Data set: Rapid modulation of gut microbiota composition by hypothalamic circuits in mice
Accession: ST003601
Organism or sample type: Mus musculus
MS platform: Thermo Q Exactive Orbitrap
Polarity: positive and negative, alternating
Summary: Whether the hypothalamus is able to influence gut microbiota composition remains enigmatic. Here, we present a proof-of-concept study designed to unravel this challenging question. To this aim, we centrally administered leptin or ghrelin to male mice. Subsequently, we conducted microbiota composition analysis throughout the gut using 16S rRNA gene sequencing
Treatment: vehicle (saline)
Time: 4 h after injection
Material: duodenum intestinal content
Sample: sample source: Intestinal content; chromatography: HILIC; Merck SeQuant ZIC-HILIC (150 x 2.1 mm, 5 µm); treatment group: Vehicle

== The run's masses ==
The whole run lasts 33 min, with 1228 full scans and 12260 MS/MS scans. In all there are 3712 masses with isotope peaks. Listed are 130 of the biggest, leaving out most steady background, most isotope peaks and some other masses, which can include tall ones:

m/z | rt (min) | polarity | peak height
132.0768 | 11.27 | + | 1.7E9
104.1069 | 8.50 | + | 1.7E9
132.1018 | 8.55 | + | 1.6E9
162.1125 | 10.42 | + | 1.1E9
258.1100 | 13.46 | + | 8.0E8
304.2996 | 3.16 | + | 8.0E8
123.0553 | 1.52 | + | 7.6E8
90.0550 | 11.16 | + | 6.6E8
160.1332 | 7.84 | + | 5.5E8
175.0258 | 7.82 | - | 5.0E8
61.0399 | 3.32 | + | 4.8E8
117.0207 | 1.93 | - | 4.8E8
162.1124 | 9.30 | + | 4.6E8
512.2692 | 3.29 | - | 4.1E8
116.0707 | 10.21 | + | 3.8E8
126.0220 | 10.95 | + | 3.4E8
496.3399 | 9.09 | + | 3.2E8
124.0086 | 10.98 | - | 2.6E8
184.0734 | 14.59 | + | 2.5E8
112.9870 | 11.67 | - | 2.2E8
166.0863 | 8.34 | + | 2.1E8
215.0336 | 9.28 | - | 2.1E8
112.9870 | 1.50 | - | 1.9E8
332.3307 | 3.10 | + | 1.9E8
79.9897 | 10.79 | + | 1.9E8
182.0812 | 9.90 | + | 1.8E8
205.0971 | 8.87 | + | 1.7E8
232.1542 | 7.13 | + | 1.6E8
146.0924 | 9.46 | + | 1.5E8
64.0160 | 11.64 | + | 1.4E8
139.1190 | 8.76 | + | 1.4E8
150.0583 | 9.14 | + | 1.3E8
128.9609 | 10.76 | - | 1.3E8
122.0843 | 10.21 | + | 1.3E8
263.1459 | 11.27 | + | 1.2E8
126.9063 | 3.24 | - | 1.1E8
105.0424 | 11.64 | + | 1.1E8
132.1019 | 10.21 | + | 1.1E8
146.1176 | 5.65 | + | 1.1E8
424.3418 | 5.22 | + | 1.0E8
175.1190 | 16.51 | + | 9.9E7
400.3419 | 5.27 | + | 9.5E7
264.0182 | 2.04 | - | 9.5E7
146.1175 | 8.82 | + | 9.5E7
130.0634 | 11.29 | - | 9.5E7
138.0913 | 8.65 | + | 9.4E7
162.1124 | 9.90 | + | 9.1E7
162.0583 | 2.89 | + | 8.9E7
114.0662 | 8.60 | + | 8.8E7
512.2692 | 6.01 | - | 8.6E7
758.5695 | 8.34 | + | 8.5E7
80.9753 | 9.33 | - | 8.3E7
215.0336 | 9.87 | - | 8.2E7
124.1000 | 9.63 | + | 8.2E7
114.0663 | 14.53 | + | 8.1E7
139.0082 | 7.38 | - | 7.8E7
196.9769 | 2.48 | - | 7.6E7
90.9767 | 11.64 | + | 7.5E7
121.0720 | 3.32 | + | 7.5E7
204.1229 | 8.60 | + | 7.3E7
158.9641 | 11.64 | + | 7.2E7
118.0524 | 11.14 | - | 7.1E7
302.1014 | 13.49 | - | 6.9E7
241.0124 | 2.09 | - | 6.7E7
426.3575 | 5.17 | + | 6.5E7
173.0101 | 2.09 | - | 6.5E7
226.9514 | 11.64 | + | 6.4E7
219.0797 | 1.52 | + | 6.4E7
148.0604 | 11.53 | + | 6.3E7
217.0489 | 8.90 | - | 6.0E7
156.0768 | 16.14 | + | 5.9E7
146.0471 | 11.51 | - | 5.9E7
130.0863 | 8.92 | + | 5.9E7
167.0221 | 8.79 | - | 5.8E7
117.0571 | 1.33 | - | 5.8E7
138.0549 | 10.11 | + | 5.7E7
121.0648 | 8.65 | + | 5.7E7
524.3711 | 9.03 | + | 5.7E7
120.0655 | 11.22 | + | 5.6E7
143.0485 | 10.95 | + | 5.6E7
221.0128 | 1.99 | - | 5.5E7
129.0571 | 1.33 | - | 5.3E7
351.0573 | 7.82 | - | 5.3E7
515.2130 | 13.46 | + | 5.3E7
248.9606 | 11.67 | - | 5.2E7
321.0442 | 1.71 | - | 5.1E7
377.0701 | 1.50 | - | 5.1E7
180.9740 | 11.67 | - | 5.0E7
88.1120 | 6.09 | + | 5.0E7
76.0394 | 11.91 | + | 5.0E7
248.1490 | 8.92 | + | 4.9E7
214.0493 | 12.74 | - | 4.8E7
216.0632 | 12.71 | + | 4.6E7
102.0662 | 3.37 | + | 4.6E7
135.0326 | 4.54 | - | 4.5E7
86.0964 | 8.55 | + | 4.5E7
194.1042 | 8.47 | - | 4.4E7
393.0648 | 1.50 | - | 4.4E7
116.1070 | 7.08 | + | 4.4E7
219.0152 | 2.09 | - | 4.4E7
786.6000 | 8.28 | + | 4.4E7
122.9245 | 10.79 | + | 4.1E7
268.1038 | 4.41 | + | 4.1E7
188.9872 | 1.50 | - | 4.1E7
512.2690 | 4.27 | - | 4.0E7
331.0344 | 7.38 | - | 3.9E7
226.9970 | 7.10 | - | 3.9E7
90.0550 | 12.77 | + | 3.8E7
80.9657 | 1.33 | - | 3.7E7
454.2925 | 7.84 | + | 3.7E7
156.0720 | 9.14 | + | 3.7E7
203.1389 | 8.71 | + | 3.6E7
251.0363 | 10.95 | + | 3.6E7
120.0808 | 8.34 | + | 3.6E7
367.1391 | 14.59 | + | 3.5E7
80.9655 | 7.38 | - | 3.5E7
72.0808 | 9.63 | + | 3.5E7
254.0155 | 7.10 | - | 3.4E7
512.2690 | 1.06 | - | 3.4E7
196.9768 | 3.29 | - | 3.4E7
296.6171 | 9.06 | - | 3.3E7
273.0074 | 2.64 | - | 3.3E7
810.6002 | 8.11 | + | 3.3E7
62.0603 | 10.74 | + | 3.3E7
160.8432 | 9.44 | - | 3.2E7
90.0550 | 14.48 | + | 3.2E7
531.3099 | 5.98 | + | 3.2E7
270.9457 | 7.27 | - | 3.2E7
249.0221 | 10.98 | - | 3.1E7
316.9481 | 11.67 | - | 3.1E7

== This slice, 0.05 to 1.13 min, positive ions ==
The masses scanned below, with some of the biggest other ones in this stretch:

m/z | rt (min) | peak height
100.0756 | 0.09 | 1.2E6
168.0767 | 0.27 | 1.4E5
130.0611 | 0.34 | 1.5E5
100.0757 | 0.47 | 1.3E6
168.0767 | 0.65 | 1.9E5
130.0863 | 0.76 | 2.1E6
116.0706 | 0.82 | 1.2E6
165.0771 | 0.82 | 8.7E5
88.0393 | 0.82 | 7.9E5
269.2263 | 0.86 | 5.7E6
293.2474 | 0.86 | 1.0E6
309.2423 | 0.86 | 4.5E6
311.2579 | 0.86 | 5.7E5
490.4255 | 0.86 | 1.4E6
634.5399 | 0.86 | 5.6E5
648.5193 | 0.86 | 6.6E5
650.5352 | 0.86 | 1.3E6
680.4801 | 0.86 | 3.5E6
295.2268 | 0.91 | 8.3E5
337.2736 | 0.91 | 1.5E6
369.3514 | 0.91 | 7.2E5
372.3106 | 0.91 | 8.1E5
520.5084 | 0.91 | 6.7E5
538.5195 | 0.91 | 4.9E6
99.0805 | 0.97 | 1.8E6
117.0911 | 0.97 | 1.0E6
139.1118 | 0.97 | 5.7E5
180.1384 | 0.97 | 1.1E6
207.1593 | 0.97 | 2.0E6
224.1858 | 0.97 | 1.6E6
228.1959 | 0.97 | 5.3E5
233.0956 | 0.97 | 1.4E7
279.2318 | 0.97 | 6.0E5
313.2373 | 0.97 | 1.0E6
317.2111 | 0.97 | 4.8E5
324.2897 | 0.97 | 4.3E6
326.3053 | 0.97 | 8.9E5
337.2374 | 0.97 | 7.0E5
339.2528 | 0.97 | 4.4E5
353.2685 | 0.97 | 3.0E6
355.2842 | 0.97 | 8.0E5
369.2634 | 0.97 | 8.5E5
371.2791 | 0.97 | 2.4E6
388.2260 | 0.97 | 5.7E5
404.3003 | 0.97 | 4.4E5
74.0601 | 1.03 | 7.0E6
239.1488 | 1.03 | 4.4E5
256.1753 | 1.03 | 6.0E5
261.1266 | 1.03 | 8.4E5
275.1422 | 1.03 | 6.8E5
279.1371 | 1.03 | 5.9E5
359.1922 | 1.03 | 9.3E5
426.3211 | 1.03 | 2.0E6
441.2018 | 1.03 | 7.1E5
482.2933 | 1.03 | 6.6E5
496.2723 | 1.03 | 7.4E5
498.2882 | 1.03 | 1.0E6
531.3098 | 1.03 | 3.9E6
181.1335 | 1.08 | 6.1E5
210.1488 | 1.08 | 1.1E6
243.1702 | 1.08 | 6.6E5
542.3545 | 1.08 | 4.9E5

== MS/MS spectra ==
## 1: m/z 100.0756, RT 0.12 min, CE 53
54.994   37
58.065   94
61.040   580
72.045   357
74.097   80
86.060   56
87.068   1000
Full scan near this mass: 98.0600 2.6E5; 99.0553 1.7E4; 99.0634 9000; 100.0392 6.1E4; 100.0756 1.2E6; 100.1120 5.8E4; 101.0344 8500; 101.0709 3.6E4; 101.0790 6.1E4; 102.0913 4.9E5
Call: Ion formula C5H10NO+; adduct and structure open. Confidence 0.90.
Assigned peaks:
- 86.060 C4H8NO+ (loss of CH2)
- 72.045 C3H6NO+ (loss of C2H4)
- 58.065 C3H8N+ (loss of C2H2O)

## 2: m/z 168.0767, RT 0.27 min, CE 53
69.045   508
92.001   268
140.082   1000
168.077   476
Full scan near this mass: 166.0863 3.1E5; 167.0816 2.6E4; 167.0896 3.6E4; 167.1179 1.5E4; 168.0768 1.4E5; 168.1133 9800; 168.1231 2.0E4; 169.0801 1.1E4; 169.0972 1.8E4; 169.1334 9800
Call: Ion formula C7H10N3O2+; adduct and structure open. Confidence 0.99.
Assigned peaks:
- 168.077 C7H10N3O2+ (precursor)
- 140.082 C6H10N3O+ (loss of CO)
- 92.001 C4N2O+•
- 69.045 C3H5N2+ (loss of C4H5NO2)

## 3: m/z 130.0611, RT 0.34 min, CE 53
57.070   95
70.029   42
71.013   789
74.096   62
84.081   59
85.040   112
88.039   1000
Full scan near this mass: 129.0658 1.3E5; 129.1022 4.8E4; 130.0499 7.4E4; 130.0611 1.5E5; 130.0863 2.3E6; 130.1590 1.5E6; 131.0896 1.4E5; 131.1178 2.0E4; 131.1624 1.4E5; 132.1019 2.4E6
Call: Likely formula C4H7N3O2 ([M+H]+, ion C4H8N3O2+). Confidence 0.98.
Assigned peaks:
- 88.039 C3H6NO2+ (loss of CH2N2)
- 85.040 C3H5N2O+ (loss of CH3NO)
- 71.013 C3H3O2+ (loss of CH5N3)
- 70.029 C3H4NO+ (loss of CH4N2O)

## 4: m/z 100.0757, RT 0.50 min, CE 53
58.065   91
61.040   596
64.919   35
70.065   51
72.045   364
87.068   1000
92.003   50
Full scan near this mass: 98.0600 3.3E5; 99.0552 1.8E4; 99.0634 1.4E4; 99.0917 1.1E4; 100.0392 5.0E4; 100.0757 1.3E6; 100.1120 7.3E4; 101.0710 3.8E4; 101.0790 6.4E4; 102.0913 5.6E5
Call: Ion formula C5H10NO+; adduct and structure open. Confidence 0.90.
Assigned peaks:
- 72.045 C3H6NO+ (loss of C2H4)
- 70.065 C4H8N+ (loss of CH2O)
- 58.065 C3H8N+ (loss of C2H2O)

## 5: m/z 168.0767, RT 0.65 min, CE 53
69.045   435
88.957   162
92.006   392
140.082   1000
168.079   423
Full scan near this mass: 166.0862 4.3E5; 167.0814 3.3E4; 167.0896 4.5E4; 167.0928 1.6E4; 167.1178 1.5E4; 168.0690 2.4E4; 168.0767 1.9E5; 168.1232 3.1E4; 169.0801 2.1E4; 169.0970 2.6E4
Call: Ion formula C7H10N3O2+; adduct and structure open. Confidence 0.99.
Assigned peaks:
- 168.079 C7H10N3O2+ (precursor)
- 140.082 C6H10N3O+ (loss of CO)
- 69.045 C3H5N2+ (loss of C4H5NO2)

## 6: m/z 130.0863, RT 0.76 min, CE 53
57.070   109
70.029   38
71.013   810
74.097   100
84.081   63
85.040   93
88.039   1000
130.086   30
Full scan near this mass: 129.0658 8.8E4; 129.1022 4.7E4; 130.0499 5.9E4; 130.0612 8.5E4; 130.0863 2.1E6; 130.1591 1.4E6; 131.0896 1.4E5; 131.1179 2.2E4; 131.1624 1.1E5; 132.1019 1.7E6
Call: Likely formula C6H11NO2 ([M+H]+, ion C6H12NO2+). Confidence 0.95.
Structure candidates for C6H11NO2 [M+H]+, most likely first:
- CC(C)NC(=O)C=CO (in silico): 0.09
- 3-propoxyprop-2-enamide, CCCOC=CC(N)=O: 0.03
- 3-hydroxy-N-propylprop-2-enamide, CCCNC(=O)C=CO: 0.03
- something else: 0.85
Assigned peaks:
- 130.086 C6H12NO2+ (precursor)
- 88.039 C3H6NO2+ (loss of C3H6)
- 84.081 C5H10N+ (loss of CH2O2)
- 74.097 C4H12N+ (loss of C2O2)
- 71.013 C3H3O2+ (loss of C3H9N)
- 57.070 C4H9+ (loss of C2H3NO2)

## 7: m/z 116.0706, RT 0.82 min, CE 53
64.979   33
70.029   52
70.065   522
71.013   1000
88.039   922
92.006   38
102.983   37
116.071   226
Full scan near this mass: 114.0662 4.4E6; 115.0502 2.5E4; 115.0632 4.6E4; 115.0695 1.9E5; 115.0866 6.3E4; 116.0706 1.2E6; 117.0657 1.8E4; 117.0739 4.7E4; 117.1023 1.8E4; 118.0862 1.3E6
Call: Likely formula C5H9NO2 ([M+H]+, ion C5H10NO2+). Confidence 0.97.
Assigned peaks:
- 116.071 C5H10NO2+ (precursor)
- 88.039 C3H6NO2+ (loss of C2H4)
- 71.013 C3H3O2+ (loss of C2H7N)
- 70.065 C4H8N+ (loss of CH2O2)
- 70.029 C3H4NO+ (loss of C2H6O)

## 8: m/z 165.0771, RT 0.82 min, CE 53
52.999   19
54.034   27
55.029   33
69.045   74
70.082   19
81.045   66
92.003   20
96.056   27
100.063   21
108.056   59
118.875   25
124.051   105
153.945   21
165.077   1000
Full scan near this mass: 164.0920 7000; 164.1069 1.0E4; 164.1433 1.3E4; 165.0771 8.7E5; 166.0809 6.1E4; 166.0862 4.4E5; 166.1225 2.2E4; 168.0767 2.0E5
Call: Ion formula C7H9N4O+; adduct and structure open. Confidence 1.00.
Assigned peaks:
- 165.077 C7H9N4O+ (precursor)
- 124.051 C5H6N3O+ (loss of C2H3N)
- 108.056 C5H6N3+ (loss of C2H3NO)
- 96.056 C4H6N3+ (loss of C3H3NO)
- 81.045 C4H5N2+ (loss of C3H4N2O)
- 69.045 C3H5N2+ (loss of C4H4N2O)
- 55.029 C2H3N2+
- 54.034 C3H4N+

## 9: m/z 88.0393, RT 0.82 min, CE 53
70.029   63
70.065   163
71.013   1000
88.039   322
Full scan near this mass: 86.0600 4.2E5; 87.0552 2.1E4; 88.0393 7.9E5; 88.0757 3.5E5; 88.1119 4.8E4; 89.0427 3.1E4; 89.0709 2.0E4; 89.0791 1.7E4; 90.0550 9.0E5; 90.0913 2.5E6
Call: Ion formula C3H6NO2+; adduct and structure open. Confidence 1.00.
Assigned peaks:
- 88.039 C3H6NO2+ (precursor)
- 71.013 C3H3O2+ (loss of NH3)
- 70.029 C3H4NO+ (loss of H2O)

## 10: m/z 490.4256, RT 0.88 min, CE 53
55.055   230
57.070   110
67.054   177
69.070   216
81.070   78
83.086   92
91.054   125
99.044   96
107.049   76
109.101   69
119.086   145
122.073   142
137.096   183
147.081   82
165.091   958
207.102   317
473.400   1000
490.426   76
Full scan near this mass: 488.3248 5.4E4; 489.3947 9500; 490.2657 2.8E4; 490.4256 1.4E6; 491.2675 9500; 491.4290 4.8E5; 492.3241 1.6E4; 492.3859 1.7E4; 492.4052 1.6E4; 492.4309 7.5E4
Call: [M+NH4]+ of C31H52O3: alpha-TOCHOPHERYL ACETATE, CC(=O)Oc1c(C)c(C)c2c(c1C)CCC(C)(CCCC(C)CCCC(C)CCCC(C)C)O2, or an isomer much like it. Confidence 0.92.
Structure candidates for C31H52O3 [M+NH4]+, most likely first:
- alpha-TOCHOPHERYL ACETATE, CC(=O)Oc1c(C)c(C)c2c(c1C)CCC(C)(CCCC(C)CCCC(C)CCCC(C)C)O2: 0.19
- CCCCCCCCCCCCCCCCC1(C)CCc2c(C)c(OC(C)=O)c(C)c(C)c2O1: 0.09
- CC(=O)Oc1c(C)c(C)c2c(c1C)C(C)C(C)(CCCC(C)CCCC(C)CCCC(C)C)O2: 0.06
- C=C(CCCC(C)CCCC(C)CCCC(C)C)CCc1c(C)c(OC(C)=O)c(C)c(C)c1O: 0.05
- CC(=O)Oc1c(C)c(C)c2c(c1C)CCC(C)(CCCCC(C)CCCC(C)CCC(C)C)O2: 0.05
- something else: 0.56
Assigned peaks:
- 490.426 C31H56NO3+ (precursor)
- 473.400 C31H53O3+ (loss of NH3)
- 207.102 C12H15O3+
- 165.091 C10H13O2+
- 147.081 C10H11O+
- 137.096 C9H13O+
- 122.073 C8H10O+•
- 119.086 C9H11+
- 109.101 C8H13+
- 107.049 C7H7O+
- 99.044 C5H7O2+
- 91.054 C7H7+
- 83.086 C6H11+
- 81.070 C6H9+
- 69.070 C5H9+
- 67.054 C5H7+
- 57.070 C4H9+
- 55.055 C4H7+

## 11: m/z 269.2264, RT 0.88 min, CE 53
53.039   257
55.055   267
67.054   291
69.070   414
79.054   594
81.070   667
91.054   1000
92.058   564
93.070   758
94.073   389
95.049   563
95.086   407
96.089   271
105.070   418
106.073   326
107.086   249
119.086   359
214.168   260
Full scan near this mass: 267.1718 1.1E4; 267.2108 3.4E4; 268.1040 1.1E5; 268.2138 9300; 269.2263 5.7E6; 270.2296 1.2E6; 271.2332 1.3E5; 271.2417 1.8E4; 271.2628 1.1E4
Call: Ion formula C20H29+; adduct and structure open. Confidence 0.91.
Structure candidates for C20H28 [M+H]+, most likely first:
- Anhydrovitamin A, C=CC(C)=CC=CC(C)=CC=C1C(C)=CCCC1(C)C: 0.04
- 2,6,11,15-tetramethylhexadeca-2,4,6,8,10,12,14-heptaene, CC(C)=CC=CC(C)=CC=CC=C(C)C=CC=C(C)C: 0.04
- icos-3-en-1,8,19-triyne, C#CC=CCCCC#CCCCCCCCCCC#C: 0.03
- something else: 0.89
Assigned peaks:
- 119.086 C9H11+
- 107.086 C8H11+
- 105.070 C8H9+
- 95.086 C7H11+
- 93.070 C7H9+
- 91.054 C7H7+
- 81.070 C6H9+
- 79.054 C6H7+
- 69.070 C5H9+
- 67.054 C5H7+
- 55.055 C4H7+
- 53.039 C4H5+

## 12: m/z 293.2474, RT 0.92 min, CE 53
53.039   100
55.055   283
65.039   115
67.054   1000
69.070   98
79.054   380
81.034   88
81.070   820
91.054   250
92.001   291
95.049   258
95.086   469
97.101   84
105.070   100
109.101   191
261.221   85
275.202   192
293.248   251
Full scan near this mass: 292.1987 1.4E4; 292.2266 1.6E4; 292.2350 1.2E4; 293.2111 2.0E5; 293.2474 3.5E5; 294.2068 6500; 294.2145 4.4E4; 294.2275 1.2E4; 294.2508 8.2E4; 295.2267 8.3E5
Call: Ion formula C19H33O2+; adduct and structure open. Confidence 1.00.
Assigned peaks:
- 293.248 C19H33O2+ (precursor)
- 109.101 C8H13+
- 105.070 C8H9+
- 97.101 C7H13+
- 95.086 C7H11+
- 95.049 C6H7O+
- 91.054 C7H7+
- 81.070 C6H9+
- 81.034 C5H5O+
- 79.054 C6H7+
- 69.070 C5H9+
- 67.054 C5H7+
- 65.039 C5H5+
- 55.055 C4H7+
- 53.039 C4H5+

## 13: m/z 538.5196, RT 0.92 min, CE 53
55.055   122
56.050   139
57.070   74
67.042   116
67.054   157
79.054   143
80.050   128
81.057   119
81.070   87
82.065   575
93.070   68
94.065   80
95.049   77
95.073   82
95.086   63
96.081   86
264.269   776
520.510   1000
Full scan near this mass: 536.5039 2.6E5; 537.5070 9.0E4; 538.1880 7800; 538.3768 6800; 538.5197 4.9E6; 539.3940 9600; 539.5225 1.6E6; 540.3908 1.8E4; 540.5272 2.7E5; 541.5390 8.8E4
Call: [M+H]+ of Cer 18:1;O2/16:0, C34H67NO3 (rule-based lipid annotation). Double-bond positions are not determined.
Assigned peaks:
- 520.510 C34H66NO2+ (loss of H2O)
- 264.269 C18H34N+
- 96.081 C6H10N+
- 95.086 C7H11+
- 95.049 C6H7O+
- 94.065 C6H8N+
- 93.070 C7H9+
- 82.065 C5H8N+
- 81.070 C6H9+
- 80.050 C5H6N+
- 79.054 C6H7+
- 67.054 C5H7+
- 57.070 C4H9+
- 56.050 C3H6N+
- 55.055 C4H7+

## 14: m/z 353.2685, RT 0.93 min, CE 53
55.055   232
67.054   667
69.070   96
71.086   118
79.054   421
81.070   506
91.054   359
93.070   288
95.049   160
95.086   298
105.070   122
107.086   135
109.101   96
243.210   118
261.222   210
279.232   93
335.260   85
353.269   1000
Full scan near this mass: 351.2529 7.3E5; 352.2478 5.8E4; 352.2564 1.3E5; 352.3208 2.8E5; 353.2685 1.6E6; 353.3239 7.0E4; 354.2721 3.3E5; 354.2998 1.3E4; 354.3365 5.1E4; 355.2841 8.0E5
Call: Ion formula C21H37O4+; adduct and structure open. Confidence 1.00.
Assigned peaks:
- 353.269 C21H37O4+ (precursor)
- 279.232 C18H31O2+ (loss of C3H6O2)
- 261.222 C18H29O+ (loss of C3H8O3)
- 243.210 C18H27+
- 109.101 C8H13+
- 107.086 C8H11+
- 105.070 C8H9+
- 95.086 C7H11+
- 95.049 C6H7O+
- 93.070 C7H9+
- 91.054 C7H7+
- 81.070 C6H9+
- 79.054 C6H7+
- 71.086 C5H11+
- 69.070 C5H9+
- 67.054 C5H7+
- 55.055 C4H7+

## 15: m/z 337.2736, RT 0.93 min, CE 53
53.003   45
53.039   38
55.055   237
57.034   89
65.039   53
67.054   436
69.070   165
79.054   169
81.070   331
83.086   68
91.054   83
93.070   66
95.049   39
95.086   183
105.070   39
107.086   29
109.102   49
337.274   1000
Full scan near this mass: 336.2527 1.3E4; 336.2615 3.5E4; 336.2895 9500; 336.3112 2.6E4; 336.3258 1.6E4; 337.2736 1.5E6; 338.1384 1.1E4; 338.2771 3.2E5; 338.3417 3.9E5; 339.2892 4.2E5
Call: Ion formula C21H37O3+; adduct and structure open. Confidence 1.00.
Assigned peaks:
- 337.274 C21H37O3+ (precursor)
- 109.102 C8H13+
- 107.086 C8H11+
- 105.070 C8H9+
- 95.086 C7H11+
- 95.049 C6H7O+
- 93.070 C7H9+
- 91.054 C7H7+
- 83.086 C6H11+
- 81.070 C6H9+
- 79.054 C6H7+
- 69.070 C5H9+
- 67.054 C5H7+
- 65.039 C5H5+
- 57.034 C3H5O+
- 55.055 C4H7+
- 53.039 C4H5+
- 53.003 C3HO+

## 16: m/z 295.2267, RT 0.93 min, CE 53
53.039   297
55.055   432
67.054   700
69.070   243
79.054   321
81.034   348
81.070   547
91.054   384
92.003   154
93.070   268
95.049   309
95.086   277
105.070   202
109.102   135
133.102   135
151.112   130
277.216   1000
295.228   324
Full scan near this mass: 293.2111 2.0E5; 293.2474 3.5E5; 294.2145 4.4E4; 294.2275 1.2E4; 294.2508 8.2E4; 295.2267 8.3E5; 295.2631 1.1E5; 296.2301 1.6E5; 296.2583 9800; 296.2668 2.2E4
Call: Ion formula C18H31O3+; adduct and structure open. Confidence 1.00.
Assigned peaks:
- 295.228 C18H31O3+ (precursor)
- 277.216 C18H29O2+ (loss of H2O)
- 151.112 C10H15O+
- 133.102 C10H13+
- 109.102 C8H13+
- 105.070 C8H9+
- 95.086 C7H11+
- 95.049 C6H7O+
- 93.070 C7H9+
- 91.054 C7H7+
- 81.070 C6H9+
- 81.034 C5H5O+
- 79.054 C6H7+
- 69.070 C5H9+
- 67.054 C5H7+
- 55.055 C4H7+
- 53.039 C4H5+

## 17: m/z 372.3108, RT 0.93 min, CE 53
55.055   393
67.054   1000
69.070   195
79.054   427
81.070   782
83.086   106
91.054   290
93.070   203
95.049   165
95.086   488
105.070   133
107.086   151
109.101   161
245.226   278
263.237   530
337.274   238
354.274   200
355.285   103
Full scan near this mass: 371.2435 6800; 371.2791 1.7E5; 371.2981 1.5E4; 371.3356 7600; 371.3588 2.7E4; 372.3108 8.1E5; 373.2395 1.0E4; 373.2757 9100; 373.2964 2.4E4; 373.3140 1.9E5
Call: Tentatively the lipid MG 18:2 (C21H38O4, [M+NH4]+). Confidence 0.51.
Assigned peaks:
- 355.285 C21H39O4+ (loss of NH3)
- 337.274 C21H37O3+ (loss of H2O + NH3)
- 263.237 C18H31O+
- 245.226 C18H29+
- 109.101 C8H13+
- 107.086 C8H11+
- 105.070 C8H9+
- 95.086 C7H11+
- 95.049 C6H7O+
- 93.070 C7H9+
- 91.054 C7H7+
- 83.086 C6H11+
- 81.070 C6H9+
- 79.054 C6H7+
- 69.070 C5H9+
- 67.054 C5H7+
- 55.055 C4H7+

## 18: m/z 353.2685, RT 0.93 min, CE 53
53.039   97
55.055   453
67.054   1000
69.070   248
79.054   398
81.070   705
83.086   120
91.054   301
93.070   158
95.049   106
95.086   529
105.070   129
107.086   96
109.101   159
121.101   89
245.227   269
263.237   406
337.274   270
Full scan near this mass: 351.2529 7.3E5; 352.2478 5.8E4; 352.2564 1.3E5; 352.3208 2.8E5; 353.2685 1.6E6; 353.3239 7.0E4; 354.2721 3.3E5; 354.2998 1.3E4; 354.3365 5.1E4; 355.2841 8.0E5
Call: Ion formula C21H37O4+; adduct and structure open. Confidence 1.00.
Assigned peaks:
- 263.237 C18H31O+ (loss of C3H6O3)
- 245.227 C18H29+
- 121.101 C9H13+
- 109.101 C8H13+
- 107.086 C8H11+
- 105.070 C8H9+
- 95.086 C7H11+
- 95.049 C6H7O+
- 93.070 C7H9+
- 91.054 C7H7+
- 83.086 C6H11+
- 81.070 C6H9+
- 79.054 C6H7+
- 69.070 C5H9+
- 67.054 C5H7+
- 55.055 C4H7+
- 53.039 C4H5+

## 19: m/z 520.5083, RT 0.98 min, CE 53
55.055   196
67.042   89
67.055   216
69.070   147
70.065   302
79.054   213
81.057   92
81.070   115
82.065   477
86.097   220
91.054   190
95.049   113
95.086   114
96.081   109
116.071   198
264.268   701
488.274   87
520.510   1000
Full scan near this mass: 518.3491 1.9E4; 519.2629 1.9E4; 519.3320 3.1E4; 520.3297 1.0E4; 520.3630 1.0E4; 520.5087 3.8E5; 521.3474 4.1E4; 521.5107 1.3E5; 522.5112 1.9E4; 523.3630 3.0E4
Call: Elutes with scan 13, and the two masses fit one molecule, C34H67NO3, as [M+H]+ there and [M+H-H2O]+ here. So this ion is probably C34H66NO2+.
Assigned peaks:
- 520.510 C34H66NO2+ (precursor)
- 264.268 C18H34N+
- 116.071 C5H10NO2+
- 96.081 C6H10N+
- 95.086 C7H11+
- 95.049 C6H7O+
- 91.054 C7H7+
- 86.097 C5H12N+
- 82.065 C5H8N+
- 81.070 C6H9+
- 79.054 C6H7+
- 70.065 C4H8N+
- 69.070 C5H9+
- 67.055 C5H7+
- 55.055 C4H7+

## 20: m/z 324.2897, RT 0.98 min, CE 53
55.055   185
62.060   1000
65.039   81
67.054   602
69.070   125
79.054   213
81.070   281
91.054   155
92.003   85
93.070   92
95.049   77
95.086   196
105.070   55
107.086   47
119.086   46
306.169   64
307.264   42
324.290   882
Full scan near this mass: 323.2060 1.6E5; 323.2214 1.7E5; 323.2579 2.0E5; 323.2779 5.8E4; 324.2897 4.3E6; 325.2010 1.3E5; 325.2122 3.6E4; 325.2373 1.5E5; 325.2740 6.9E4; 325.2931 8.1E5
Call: Lipid: NAE 18:2 (C20H37NO2, [M+H]+). The chain is known only by its carbons and double bonds.
Assigned peaks:
- 324.290 C20H38NO2+ (precursor)
- 307.264 C20H35O2+ (loss of NH3)
- 119.086 C9H11+
- 107.086 C8H11+
- 105.070 C8H9+
- 95.086 C7H11+
- 95.049 C6H7O+
- 93.070 C7H9+
- 91.054 C7H7+
- 81.070 C6H9+
- 79.054 C6H7+
- 69.070 C5H9+
- 67.054 C5H7+
- 65.039 C5H5+
- 62.060 C2H8NO+
- 55.055 C4H7+

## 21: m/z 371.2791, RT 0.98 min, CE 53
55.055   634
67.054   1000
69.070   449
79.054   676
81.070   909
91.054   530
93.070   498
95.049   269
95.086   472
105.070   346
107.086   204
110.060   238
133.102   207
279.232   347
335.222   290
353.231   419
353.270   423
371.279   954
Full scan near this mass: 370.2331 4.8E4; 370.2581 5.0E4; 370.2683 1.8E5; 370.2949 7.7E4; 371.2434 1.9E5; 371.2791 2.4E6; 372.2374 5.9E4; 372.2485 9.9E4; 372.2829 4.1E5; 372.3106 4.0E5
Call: Tentatively the lipid MG 18:2;O (C21H38O5, [M+H]+). Confidence 0.56.
Assigned peaks:
- 371.279 C21H39O5+ (precursor)
- 353.270 C21H37O4+ (loss of H2O)
- 279.232 C18H31O2+ (loss of C3H8O3)
- 133.102 C10H13+
- 107.086 C8H11+
- 105.070 C8H9+
- 95.086 C7H11+
- 95.049 C6H7O+
- 93.070 C7H9+
- 91.054 C7H7+
- 81.070 C6H9+
- 79.054 C6H7+
- 69.070 C5H9+
- 67.054 C5H7+
- 55.055 C4H7+

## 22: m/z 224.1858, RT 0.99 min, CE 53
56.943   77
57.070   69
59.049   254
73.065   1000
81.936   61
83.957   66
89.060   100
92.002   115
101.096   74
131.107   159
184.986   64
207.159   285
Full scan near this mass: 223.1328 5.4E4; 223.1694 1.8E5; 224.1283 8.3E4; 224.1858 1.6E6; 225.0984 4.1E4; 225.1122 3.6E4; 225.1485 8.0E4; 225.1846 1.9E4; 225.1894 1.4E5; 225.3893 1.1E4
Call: Likely formula C10H22O4 ([M+NH4]+, ion C10H26NO4+). Confidence 0.97.
Assigned peaks:
- 207.159 C10H23O4+ (loss of NH3)
- 131.107 C7H15O2+
- 101.096 C6H13O+
- 89.060 C4H9O2+
- 73.065 C4H9O+
- 59.049 C3H7O+
- 57.070 C4H9+

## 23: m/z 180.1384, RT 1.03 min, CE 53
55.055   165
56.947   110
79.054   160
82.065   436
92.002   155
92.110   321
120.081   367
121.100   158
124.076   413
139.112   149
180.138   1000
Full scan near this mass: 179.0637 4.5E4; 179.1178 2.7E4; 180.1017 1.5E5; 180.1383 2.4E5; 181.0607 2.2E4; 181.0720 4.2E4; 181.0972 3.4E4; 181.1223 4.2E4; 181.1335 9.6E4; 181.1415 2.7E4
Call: Ion formula C11H18NO+; adduct and structure open. Confidence 0.99.
Assigned peaks:
- 180.138 C11H18NO+ (precursor)
- 139.112 C9H15O+ (loss of C2H3N)
- 124.076 C7H10NO+ (loss of C4H8)
- 120.081 C8H10N+ (loss of C3H8O)
- 82.065 C5H8N+ (loss of C6H10O)
- 79.054 C6H7+
- 55.055 C4H7+

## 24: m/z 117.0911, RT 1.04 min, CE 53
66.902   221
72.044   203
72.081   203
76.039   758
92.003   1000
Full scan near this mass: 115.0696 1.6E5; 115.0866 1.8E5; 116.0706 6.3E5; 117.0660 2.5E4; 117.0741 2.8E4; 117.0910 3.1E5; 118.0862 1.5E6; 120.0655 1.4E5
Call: Tentative composition C6H13O2+. Much of the strong signal is not assigned to this ion.

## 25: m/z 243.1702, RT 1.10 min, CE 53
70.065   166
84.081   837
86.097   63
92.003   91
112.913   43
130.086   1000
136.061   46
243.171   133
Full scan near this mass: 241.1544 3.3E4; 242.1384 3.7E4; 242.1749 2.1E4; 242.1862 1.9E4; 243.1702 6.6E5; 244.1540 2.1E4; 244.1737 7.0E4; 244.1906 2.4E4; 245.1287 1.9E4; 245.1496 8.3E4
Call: Likely formula C12H22N2O3 ([M+H]+, ion C12H23N2O3+). Confidence 0.84.
Assigned peaks:
- 243.171 C12H23N2O3+ (precursor)
- 130.086 C6H12NO2+
- 86.097 C5H12N+
- 84.081 C5H10N+
- 70.065 C4H8N+

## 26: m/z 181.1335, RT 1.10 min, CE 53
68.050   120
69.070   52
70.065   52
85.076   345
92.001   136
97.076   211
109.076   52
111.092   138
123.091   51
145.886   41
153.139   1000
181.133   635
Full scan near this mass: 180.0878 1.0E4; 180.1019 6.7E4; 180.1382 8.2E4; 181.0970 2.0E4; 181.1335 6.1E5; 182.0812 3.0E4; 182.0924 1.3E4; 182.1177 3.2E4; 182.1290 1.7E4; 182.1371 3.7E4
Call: Ion formula C10H17N2O+; adduct and structure open. Confidence 0.99.
Structure candidates for C10H18N2O2 [M+H-H2O]+, most likely first:
- 2-(3-cyanopropylamino)-4-methylpentanoic acid, CC(C)CC(NCCCC#N)C(=O)O: 0.28
- something else: 0.72
Assigned peaks:
- 181.133 C10H17N2O+ (precursor)
- 153.139 C9H17N2+ (loss of CO)
- 123.091 C7H11N2+ (loss of C3H6O)
- 111.092 C6H11N2+ (loss of C4H6O)
- 109.076 C6H9N2+ (loss of C4H8O)
- 97.076 C5H9N2+ (loss of C5H8O)
- 85.076 C4H9N2+ (loss of C6H8O)
- 70.065 C4H8N+
- 69.070 C5H9+
- 68.050 C4H6N+

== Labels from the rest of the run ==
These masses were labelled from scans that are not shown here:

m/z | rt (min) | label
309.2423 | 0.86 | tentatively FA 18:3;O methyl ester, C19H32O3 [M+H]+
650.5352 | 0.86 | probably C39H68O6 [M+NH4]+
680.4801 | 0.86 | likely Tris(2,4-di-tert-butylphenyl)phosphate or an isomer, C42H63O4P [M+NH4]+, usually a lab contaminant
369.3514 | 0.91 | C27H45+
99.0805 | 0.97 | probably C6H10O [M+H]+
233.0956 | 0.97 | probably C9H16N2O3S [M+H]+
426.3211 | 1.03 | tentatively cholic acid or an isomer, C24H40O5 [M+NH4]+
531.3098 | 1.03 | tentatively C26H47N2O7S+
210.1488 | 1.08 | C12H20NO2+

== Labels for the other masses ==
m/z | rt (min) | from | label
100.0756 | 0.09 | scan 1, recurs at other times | C5H10NO+ (perhaps background, or a peak's tail)
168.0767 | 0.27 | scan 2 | C7H10N3O2+
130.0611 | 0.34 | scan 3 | probably C4H7N3O2 [M+H]+
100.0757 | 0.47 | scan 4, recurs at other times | C5H10NO+ (perhaps background, or a peak's tail)
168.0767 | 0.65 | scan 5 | C7H10N3O2+
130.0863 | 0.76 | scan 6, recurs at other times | probably C6H11NO2 [M+H]+ (perhaps background, or a peak's tail)
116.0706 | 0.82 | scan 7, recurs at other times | probably C5H9NO2 [M+H]+ (perhaps background, or a peak's tail)
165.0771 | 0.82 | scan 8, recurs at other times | C7H9N4O+ (perhaps background, or a peak's tail)
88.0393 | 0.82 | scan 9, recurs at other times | C3H6NO2+ (perhaps background, or a peak's tail)
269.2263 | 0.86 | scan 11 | C20H29+
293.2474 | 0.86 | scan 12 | C19H33O2+
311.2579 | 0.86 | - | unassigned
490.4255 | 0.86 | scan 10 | alpha-TOCHOPHERYL ACETATE or an isomer, C31H52O3 [M+NH4]+
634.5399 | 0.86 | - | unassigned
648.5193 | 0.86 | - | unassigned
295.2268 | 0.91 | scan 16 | C18H31O3+
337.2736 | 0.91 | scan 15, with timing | probably [M+H-H2O]+ of the molecule that gives 372.3106 (tentatively MG 18:2)
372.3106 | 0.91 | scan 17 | tentatively MG 18:2, C21H38O4 [M+NH4]+
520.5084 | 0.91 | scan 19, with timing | probably [M+H-H2O]+ of the molecule that gives 538.5195 (Cer 18:1;O2/16:0)
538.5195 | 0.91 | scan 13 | Cer 18:1;O2/16:0, C34H67NO3 [M+H]+
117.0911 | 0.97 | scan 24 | tentatively C6H13O2+ (the spectrum may be mixed)
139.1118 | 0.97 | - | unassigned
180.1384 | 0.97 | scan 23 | C11H18NO+
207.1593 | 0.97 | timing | probably [M+H]+ of the molecule that gives 224.1858 (C10H22O4)
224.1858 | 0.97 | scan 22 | probably C10H22O4 [M+NH4]+
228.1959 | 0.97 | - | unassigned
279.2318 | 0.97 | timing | probably an in-source fragment of the molecule that gives 371.2791 (tentatively MG 18:2;O)
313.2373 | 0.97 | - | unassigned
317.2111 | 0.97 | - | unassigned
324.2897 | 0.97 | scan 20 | NAE 18:2, C20H37NO2 [M+H]+
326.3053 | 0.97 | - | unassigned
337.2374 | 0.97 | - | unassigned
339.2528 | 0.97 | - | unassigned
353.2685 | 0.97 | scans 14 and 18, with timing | probably [M+H-H2O]+ of the molecule that gives 371.2791 (tentatively MG 18:2;O)
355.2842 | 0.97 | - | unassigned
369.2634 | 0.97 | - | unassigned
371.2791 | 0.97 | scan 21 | tentatively MG 18:2;O, C21H38O5 [M+H]+
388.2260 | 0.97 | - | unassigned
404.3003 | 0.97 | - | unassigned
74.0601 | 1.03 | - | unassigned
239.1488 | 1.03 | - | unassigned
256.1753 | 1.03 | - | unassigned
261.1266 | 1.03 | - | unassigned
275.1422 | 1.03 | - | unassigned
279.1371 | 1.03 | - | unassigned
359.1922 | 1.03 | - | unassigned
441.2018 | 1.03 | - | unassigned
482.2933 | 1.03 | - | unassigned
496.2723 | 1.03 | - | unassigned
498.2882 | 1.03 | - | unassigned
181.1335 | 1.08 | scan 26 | C10H17N2O+
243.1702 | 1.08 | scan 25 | probably C12H22N2O3 [M+H]+
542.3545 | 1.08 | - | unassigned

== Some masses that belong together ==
- At 0.91 min, 2 masses probably come from one molecule, Cer 18:1;O2/16:0 (C34H67NO3): 538.5195 [M+H]+ and 520.5084 [M+H-H2O]+.
- At 0.91 min, 2 masses probably come from one molecule, tentatively MG 18:2 (C21H38O4): 372.3106 [M+NH4]+ and 337.2736 [M+H-H2O]+.
- At 0.97 min, 3 masses probably come from one molecule, tentatively MG 18:2;O (C21H38O5): 371.2791 [M+H]+, 353.2685 [M+H-H2O]+ and 279.2318 fragment.
- At 0.97 min, 2 masses probably come from one molecule, C10H22O4: 224.1858 [M+NH4]+ and 207.1593 [M+H]+.